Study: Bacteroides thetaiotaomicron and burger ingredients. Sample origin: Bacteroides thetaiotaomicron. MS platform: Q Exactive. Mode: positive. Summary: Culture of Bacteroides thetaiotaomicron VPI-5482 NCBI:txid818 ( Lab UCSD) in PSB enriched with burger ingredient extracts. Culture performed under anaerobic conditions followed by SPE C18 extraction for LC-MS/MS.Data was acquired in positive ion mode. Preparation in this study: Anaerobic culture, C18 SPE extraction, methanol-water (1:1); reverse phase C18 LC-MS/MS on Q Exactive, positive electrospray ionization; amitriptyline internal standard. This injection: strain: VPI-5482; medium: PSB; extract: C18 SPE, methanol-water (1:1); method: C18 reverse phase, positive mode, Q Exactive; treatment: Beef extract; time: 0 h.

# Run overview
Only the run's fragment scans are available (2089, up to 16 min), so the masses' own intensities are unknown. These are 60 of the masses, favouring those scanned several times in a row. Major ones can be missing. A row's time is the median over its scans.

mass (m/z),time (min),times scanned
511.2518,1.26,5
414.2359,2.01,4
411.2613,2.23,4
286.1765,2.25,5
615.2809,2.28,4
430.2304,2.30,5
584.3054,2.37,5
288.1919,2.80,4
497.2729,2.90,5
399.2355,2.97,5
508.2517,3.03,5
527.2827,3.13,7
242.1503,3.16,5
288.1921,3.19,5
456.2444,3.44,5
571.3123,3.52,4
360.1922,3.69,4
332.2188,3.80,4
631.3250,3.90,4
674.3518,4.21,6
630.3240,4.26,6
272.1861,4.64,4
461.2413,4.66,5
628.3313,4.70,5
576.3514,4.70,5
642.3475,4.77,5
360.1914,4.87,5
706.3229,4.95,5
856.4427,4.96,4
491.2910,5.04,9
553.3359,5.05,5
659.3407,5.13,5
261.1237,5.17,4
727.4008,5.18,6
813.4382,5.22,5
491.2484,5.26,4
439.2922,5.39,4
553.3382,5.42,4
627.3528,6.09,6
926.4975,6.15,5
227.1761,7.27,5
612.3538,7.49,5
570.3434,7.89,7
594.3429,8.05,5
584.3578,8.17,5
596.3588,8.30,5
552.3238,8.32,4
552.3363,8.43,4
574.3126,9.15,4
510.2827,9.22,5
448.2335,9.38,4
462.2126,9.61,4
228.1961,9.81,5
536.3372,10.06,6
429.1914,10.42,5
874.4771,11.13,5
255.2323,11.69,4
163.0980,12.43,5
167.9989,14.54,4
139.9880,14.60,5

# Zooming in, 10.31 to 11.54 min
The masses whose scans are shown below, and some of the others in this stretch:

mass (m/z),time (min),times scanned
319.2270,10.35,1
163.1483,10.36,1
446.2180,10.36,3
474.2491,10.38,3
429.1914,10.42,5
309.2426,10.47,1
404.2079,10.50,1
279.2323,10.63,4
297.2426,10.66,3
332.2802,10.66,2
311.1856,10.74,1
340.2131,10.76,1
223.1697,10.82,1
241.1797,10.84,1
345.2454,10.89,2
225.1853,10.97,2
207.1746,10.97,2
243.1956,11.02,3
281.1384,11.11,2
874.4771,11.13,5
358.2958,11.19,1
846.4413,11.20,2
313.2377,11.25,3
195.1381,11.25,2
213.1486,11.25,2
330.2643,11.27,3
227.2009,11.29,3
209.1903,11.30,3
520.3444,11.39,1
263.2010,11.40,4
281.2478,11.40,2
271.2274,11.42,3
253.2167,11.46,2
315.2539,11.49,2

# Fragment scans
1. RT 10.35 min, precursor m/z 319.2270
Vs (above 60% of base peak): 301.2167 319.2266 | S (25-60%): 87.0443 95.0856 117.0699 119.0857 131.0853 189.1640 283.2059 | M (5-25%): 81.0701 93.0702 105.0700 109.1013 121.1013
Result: Composition C20H31O3+; not identified further.
Peak assignments: 319.2266 C20H31O3+ (precursor); 301.2167 C20H29O2+ (H2O lost); 283.2059 C20H27O+ (2 H2O lost); 189.1640 C14H21+; 131.0853 C10H11+; 121.1013 C9H13+; 119.0857 C9H11+; 117.0699 C9H9+; 109.1013 C8H13+; 105.0700 C8H9+; 95.0856 C7H11+; 93.0702 C7H9+; 87.0443 C4H7O2+; 81.0701 C6H9+

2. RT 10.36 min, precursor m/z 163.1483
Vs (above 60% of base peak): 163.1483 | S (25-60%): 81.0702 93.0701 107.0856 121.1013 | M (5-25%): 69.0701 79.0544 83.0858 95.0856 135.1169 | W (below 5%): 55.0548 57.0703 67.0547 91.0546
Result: Composition C12H19+; not identified further.
Peak assignments: 163.1483 C12H19+ (precursor); 135.1169 C10H15+ (C2H4 lost); 121.1013 C9H13+ (C3H6 lost); 107.0856 C8H11+ (C4H8 lost); 95.0856 C7H11+ (C5H8 lost); 93.0701 C7H9+ (C5H10 lost); 83.0858 C6H11+ (C6H8 lost); 81.0702 C6H9+ (C6H10 lost); 79.0544 C6H7+ (C6H12 lost); 69.0701 C5H9+ (C7H10 lost); 67.0547 C5H7+ (C7H12 lost); 55.0548 C4H7+

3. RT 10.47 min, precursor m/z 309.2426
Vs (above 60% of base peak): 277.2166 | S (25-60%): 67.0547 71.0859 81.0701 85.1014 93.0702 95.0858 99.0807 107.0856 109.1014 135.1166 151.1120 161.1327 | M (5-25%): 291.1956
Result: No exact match. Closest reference: FA 18:3;O ([M+H]+ 295.2268), shifted by +14.0157 (+CH2). Ion C19H33O3+, neutral C19H32O3. Probably one more CH2 (methylated form or homolog); the site is not known. Treat the relationship as a lead only.
Peak assignments: 277.2166 C18H29O2+ (CH4O lost); 161.1327 C12H17+; 151.1120 C10H15O+; 135.1166 C10H15+; 109.1014 C8H13+; 107.0856 C8H11+; 99.0807 C6H11O+; 95.0858 C7H11+; 93.0702 C7H9+; 85.1014 C6H13+; 81.0701 C6H9+; 71.0859 C5H11+; 67.0547 C5H7+

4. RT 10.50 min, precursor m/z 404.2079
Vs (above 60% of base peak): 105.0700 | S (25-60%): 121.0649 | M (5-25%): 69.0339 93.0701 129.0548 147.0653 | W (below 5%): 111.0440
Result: Likely formula C22H26O6 ([M+NH4]+, ion C22H30NO6+).
Ranked candidates for C22H26O6 [M+NH4]+: 47% Cc1ccc(C2OC3COC(c4ccc(C)cc4)OC3C(C(O)CO)O2)cc1; 9% Cc1ccc(C2OCC(C(O)C(O)C3COC(c4ccc(C)cc4)O3)O2)cc1; 4% Cc1ccccc1C1OC2COC(c3ccccc3C)OC2C(C(O)CO)O1; 3% Cc1ccc(C2OCC(C3OC(c4ccc(C)cc4)OC3C(O)CO)O2)cc1; 37% something else
Peak assignments: 147.0653 C6H11O4+; 129.0548 C6H9O3+; 121.0649 C8H9O+; 105.0700 C8H9+; 93.0701 C7H9+; 69.0339 C4H5O+

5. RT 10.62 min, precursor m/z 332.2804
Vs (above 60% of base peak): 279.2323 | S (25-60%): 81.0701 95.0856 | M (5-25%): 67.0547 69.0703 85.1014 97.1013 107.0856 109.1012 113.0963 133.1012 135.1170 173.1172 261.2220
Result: Likely formula C18H34O4 ([M+NH4]+, ion C18H38NO4+).
Peak assignments: 279.2323 C18H31O2+ (2 H2O + NH3 lost); 261.2220 C18H29O+; 173.1172 C9H17O3+; 135.1170 C10H15+; 133.1012 C10H13+; 113.0963 C7H13O+; 109.1012 C8H13+; 107.0856 C8H11+; 97.1013 C7H13+; 95.0856 C7H11+; 85.1014 C6H13+; 81.0701 C6H9+; 69.0703 C5H9+; 67.0547 C5H7+

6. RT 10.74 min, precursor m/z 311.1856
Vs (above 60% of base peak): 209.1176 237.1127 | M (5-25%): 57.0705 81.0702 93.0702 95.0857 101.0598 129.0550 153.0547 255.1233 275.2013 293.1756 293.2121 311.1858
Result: Composition C17H27O5+; not identified further.
Peak assignments: 311.1858 C17H27O5+ (precursor); 293.1756 C17H25O4+ (H2O lost); 255.1233 C13H19O5+ (C4H8 lost); 237.1127 C13H17O4+ (C4H10O lost); 209.1176 C12H17O3+; 153.0547 C8H9O3+; 129.0550 C6H9O3+; 101.0598 C5H9O2+; 95.0857 C7H11+; 93.0702 C7H9+; 81.0702 C6H9+; 57.0705 C4H9+

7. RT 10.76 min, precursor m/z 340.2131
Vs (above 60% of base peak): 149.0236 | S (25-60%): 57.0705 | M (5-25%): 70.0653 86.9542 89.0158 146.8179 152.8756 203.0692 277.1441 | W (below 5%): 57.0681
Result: Likely formula C18H26O5 ([M+NH4]+, ion C18H30NO5+).
Peak assignments: 277.1441 C16H21O4+; 149.0236 C8H5O3+; 57.0705 C4H9+

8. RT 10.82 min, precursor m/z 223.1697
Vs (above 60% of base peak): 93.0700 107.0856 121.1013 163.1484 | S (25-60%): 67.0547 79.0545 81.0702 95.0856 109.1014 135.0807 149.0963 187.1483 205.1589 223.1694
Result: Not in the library, but it fragments like FA 18:3 offset by -56.0626 = -C4H8. Formula C14H22O2, [M+H]+. Suggests C4H8 fewer (shorter chain). Treat the relationship as a lead only.
Peak assignments: 223.1694 C14H23O2+ (precursor); 205.1589 C14H21O+ (H2O lost); 187.1483 C14H19+ (2 H2O lost); 163.1484 C12H19+ (C2H4O2 lost); 149.0963 C10H13O+ (C4H10O lost); 135.0807 C9H11O+ (C5H12O lost); 121.1013 C9H13+; 109.1014 C8H13+; 107.0856 C8H11+; 95.0856 C7H11+; 93.0700 C7H9+; 81.0702 C6H9+; 79.0545 C6H7+; 67.0547 C5H7+

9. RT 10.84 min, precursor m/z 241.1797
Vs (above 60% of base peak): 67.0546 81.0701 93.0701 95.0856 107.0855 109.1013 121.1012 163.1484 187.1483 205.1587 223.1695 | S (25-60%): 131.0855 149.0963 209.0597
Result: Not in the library, but it fragments like ilicic acid (C=C(C(=O)O)C1CCC2(C)CCCC(C)(O)C2C1) offset by -12.0000 = -C. Likely C14H24O3, observed as [M+H]+. The link is tentative.
Peak assignments: 223.1695 C14H23O2+ (H2O lost); 205.1587 C14H21O+ (2 H2O lost); 187.1483 C14H19+ (3 H2O lost); 163.1484 C12H19+ (C2H6O3 lost); 131.0855 C10H11+; 121.1012 C9H13+; 109.1013 C8H13+; 107.0855 C8H11+; 95.0856 C7H11+; 93.0701 C7H9+; 81.0701 C6H9+; 67.0546 C5H7+

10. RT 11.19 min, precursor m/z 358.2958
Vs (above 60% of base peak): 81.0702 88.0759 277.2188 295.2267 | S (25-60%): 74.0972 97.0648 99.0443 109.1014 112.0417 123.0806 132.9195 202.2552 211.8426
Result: Tentative composition C20H40NO4+. This scan alone may not settle the call.
Peak assignments: 295.2267 C18H31O3+; 123.0806 C8H11O+; 109.1014 C8H13+; 99.0443 C5H7O2+; 97.0648 C6H9O+; 81.0702 C6H9+

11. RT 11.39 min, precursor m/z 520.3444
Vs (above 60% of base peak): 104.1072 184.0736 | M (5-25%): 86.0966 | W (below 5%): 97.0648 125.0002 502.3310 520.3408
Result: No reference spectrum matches. Candidate ion formulas, none certain: C33H46NO4+, score 0.60. If C33H46NO4+: assigned product ions: 502.3310 C33H44NO3+, 104.1072 C5H14NO+, 86.0966 C5H12N+.

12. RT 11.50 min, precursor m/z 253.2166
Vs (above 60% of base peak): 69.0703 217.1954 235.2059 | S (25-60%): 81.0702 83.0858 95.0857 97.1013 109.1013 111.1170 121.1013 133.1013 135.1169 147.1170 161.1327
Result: A weak lead: FA 16:1;O, C16H30O3, [M+H-H2O]+.
Peak assignments: 235.2059 C16H27O+ (H2O lost); 217.1954 C16H25+ (2 H2O lost); 135.1169 C10H15+; 133.1013 C10H13+; 121.1013 C9H13+; 111.1170 C8H15+; 109.1013 C8H13+; 97.1013 C7H13+; 95.0857 C7H11+; 83.0858 C6H11+; 81.0702 C6H9+; 69.0703 C5H9+

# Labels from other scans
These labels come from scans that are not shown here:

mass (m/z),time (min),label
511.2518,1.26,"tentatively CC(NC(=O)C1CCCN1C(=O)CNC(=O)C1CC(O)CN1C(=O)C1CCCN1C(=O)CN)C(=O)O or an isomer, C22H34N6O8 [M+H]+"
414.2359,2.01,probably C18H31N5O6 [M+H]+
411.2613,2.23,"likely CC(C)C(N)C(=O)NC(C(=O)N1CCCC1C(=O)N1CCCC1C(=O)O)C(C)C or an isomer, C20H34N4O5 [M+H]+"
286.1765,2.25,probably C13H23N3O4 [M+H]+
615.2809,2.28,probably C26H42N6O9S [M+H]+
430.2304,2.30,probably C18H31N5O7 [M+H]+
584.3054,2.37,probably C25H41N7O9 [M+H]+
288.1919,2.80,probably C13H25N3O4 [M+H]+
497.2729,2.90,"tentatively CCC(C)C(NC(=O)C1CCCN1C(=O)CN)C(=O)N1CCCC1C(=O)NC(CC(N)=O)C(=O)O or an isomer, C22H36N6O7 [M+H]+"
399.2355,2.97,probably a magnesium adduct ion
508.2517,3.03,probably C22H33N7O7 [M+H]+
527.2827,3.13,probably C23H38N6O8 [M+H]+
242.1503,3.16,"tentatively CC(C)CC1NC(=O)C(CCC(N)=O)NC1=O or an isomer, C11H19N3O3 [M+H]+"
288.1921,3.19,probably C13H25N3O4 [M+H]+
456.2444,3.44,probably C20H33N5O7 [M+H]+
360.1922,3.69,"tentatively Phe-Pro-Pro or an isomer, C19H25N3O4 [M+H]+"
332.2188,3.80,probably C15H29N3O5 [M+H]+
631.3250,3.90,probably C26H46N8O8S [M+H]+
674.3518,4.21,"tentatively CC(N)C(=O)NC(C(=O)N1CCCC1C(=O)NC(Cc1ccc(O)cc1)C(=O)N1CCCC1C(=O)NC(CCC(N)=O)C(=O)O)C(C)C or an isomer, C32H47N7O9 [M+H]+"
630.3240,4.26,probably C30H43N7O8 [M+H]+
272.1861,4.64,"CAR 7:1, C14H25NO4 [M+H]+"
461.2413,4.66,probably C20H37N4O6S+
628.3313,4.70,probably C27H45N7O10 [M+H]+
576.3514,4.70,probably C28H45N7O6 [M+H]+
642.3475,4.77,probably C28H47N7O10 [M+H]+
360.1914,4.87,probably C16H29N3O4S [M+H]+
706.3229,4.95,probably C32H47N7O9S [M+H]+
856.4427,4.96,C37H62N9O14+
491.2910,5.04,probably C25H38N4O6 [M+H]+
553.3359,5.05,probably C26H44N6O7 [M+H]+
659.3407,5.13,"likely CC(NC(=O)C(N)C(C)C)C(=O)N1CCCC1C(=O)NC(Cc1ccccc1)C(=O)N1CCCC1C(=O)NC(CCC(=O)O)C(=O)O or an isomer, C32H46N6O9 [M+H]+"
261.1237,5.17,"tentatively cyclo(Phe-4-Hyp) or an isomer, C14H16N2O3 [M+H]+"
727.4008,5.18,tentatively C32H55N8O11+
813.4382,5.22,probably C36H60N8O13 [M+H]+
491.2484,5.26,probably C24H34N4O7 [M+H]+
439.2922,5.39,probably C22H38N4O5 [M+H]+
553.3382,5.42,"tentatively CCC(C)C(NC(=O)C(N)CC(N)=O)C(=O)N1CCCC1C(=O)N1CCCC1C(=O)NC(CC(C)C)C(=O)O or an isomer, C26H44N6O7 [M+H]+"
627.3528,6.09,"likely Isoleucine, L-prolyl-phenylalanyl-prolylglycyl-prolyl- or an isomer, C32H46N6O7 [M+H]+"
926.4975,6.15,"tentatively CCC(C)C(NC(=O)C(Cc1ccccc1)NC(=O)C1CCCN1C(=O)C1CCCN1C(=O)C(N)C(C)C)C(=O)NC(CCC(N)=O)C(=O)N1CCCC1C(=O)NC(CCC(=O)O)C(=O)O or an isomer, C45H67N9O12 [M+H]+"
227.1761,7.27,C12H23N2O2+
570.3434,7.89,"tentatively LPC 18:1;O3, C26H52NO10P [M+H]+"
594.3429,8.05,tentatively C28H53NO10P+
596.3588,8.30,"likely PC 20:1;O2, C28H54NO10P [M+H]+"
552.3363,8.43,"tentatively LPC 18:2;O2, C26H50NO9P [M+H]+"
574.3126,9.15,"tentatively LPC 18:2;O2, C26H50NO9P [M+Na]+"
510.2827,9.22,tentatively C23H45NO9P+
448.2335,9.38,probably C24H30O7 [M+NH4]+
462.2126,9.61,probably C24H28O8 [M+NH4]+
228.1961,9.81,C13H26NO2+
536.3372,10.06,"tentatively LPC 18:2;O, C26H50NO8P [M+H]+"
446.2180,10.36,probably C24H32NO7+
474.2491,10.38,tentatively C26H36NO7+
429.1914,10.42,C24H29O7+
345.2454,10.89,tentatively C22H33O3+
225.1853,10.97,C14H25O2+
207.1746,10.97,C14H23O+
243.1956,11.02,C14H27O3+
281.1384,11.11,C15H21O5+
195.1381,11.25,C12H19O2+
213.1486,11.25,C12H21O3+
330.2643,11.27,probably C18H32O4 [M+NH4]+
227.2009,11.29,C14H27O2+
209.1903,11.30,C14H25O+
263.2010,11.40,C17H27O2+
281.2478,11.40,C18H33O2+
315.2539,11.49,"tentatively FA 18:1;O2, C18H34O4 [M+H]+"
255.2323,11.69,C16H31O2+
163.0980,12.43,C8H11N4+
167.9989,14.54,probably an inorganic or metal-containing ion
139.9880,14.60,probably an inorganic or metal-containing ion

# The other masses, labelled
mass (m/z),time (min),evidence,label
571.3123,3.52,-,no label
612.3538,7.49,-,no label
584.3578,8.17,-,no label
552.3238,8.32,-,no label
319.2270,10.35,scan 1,C20H31O3+
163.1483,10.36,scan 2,C12H19+
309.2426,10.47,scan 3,probably C19H32O3 [M+H]+
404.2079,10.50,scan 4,probably C22H26O6 [M+NH4]+
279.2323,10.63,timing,probably [M+H-2H2O]+ of the molecule that gives 332.2802 (C18H34O4)
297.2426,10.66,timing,probably [M+H-H2O]+ of the molecule that gives 332.2802 (C18H34O4)
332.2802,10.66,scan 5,probably C18H34O4 [M+NH4]+
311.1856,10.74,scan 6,C17H27O5+
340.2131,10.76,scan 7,probably C18H26O5 [M+NH4]+
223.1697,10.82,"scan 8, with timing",probably [M+H-H2O]+ of the molecule that gives 241.1797 (C14H24O3)
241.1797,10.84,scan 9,probably C14H24O3 [M+H]+
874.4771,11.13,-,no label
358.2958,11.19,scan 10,tentatively C20H40NO4+
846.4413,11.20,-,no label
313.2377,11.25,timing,probably [M+H]+ of the molecule that gives 330.2643 (C18H32O4)
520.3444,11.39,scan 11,no label
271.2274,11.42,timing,probably [M+H]+ of the molecule that gives 253.2167 (tentatively FA 16:1;O)
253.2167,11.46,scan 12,"tentatively FA 16:1;O, C16H30O3 [M+H-H2O]+"

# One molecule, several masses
- At 10.66 min, 3 masses probably come from one molecule, C18H34O4: 332.2802 [M+NH4]+, 297.2426 [M+H-H2O]+ and 279.2323 [M+H-2H2O]+.
- At 10.84 min, 2 masses probably come from one molecule, C14H24O3: 241.1797 [M+H]+ and 223.1697 [M+H-H2O]+.
- At 11.27 min, 2 masses probably come from one molecule, C18H32O4: 330.2643 [M+NH4]+ and 313.2377 [M+H]+.
- At 11.46 min, 2 masses probably come from one molecule, tentatively FA 16:1;O (C16H30O3): 253.2167 [M+H-H2O]+ and 271.2274 [M+H]+.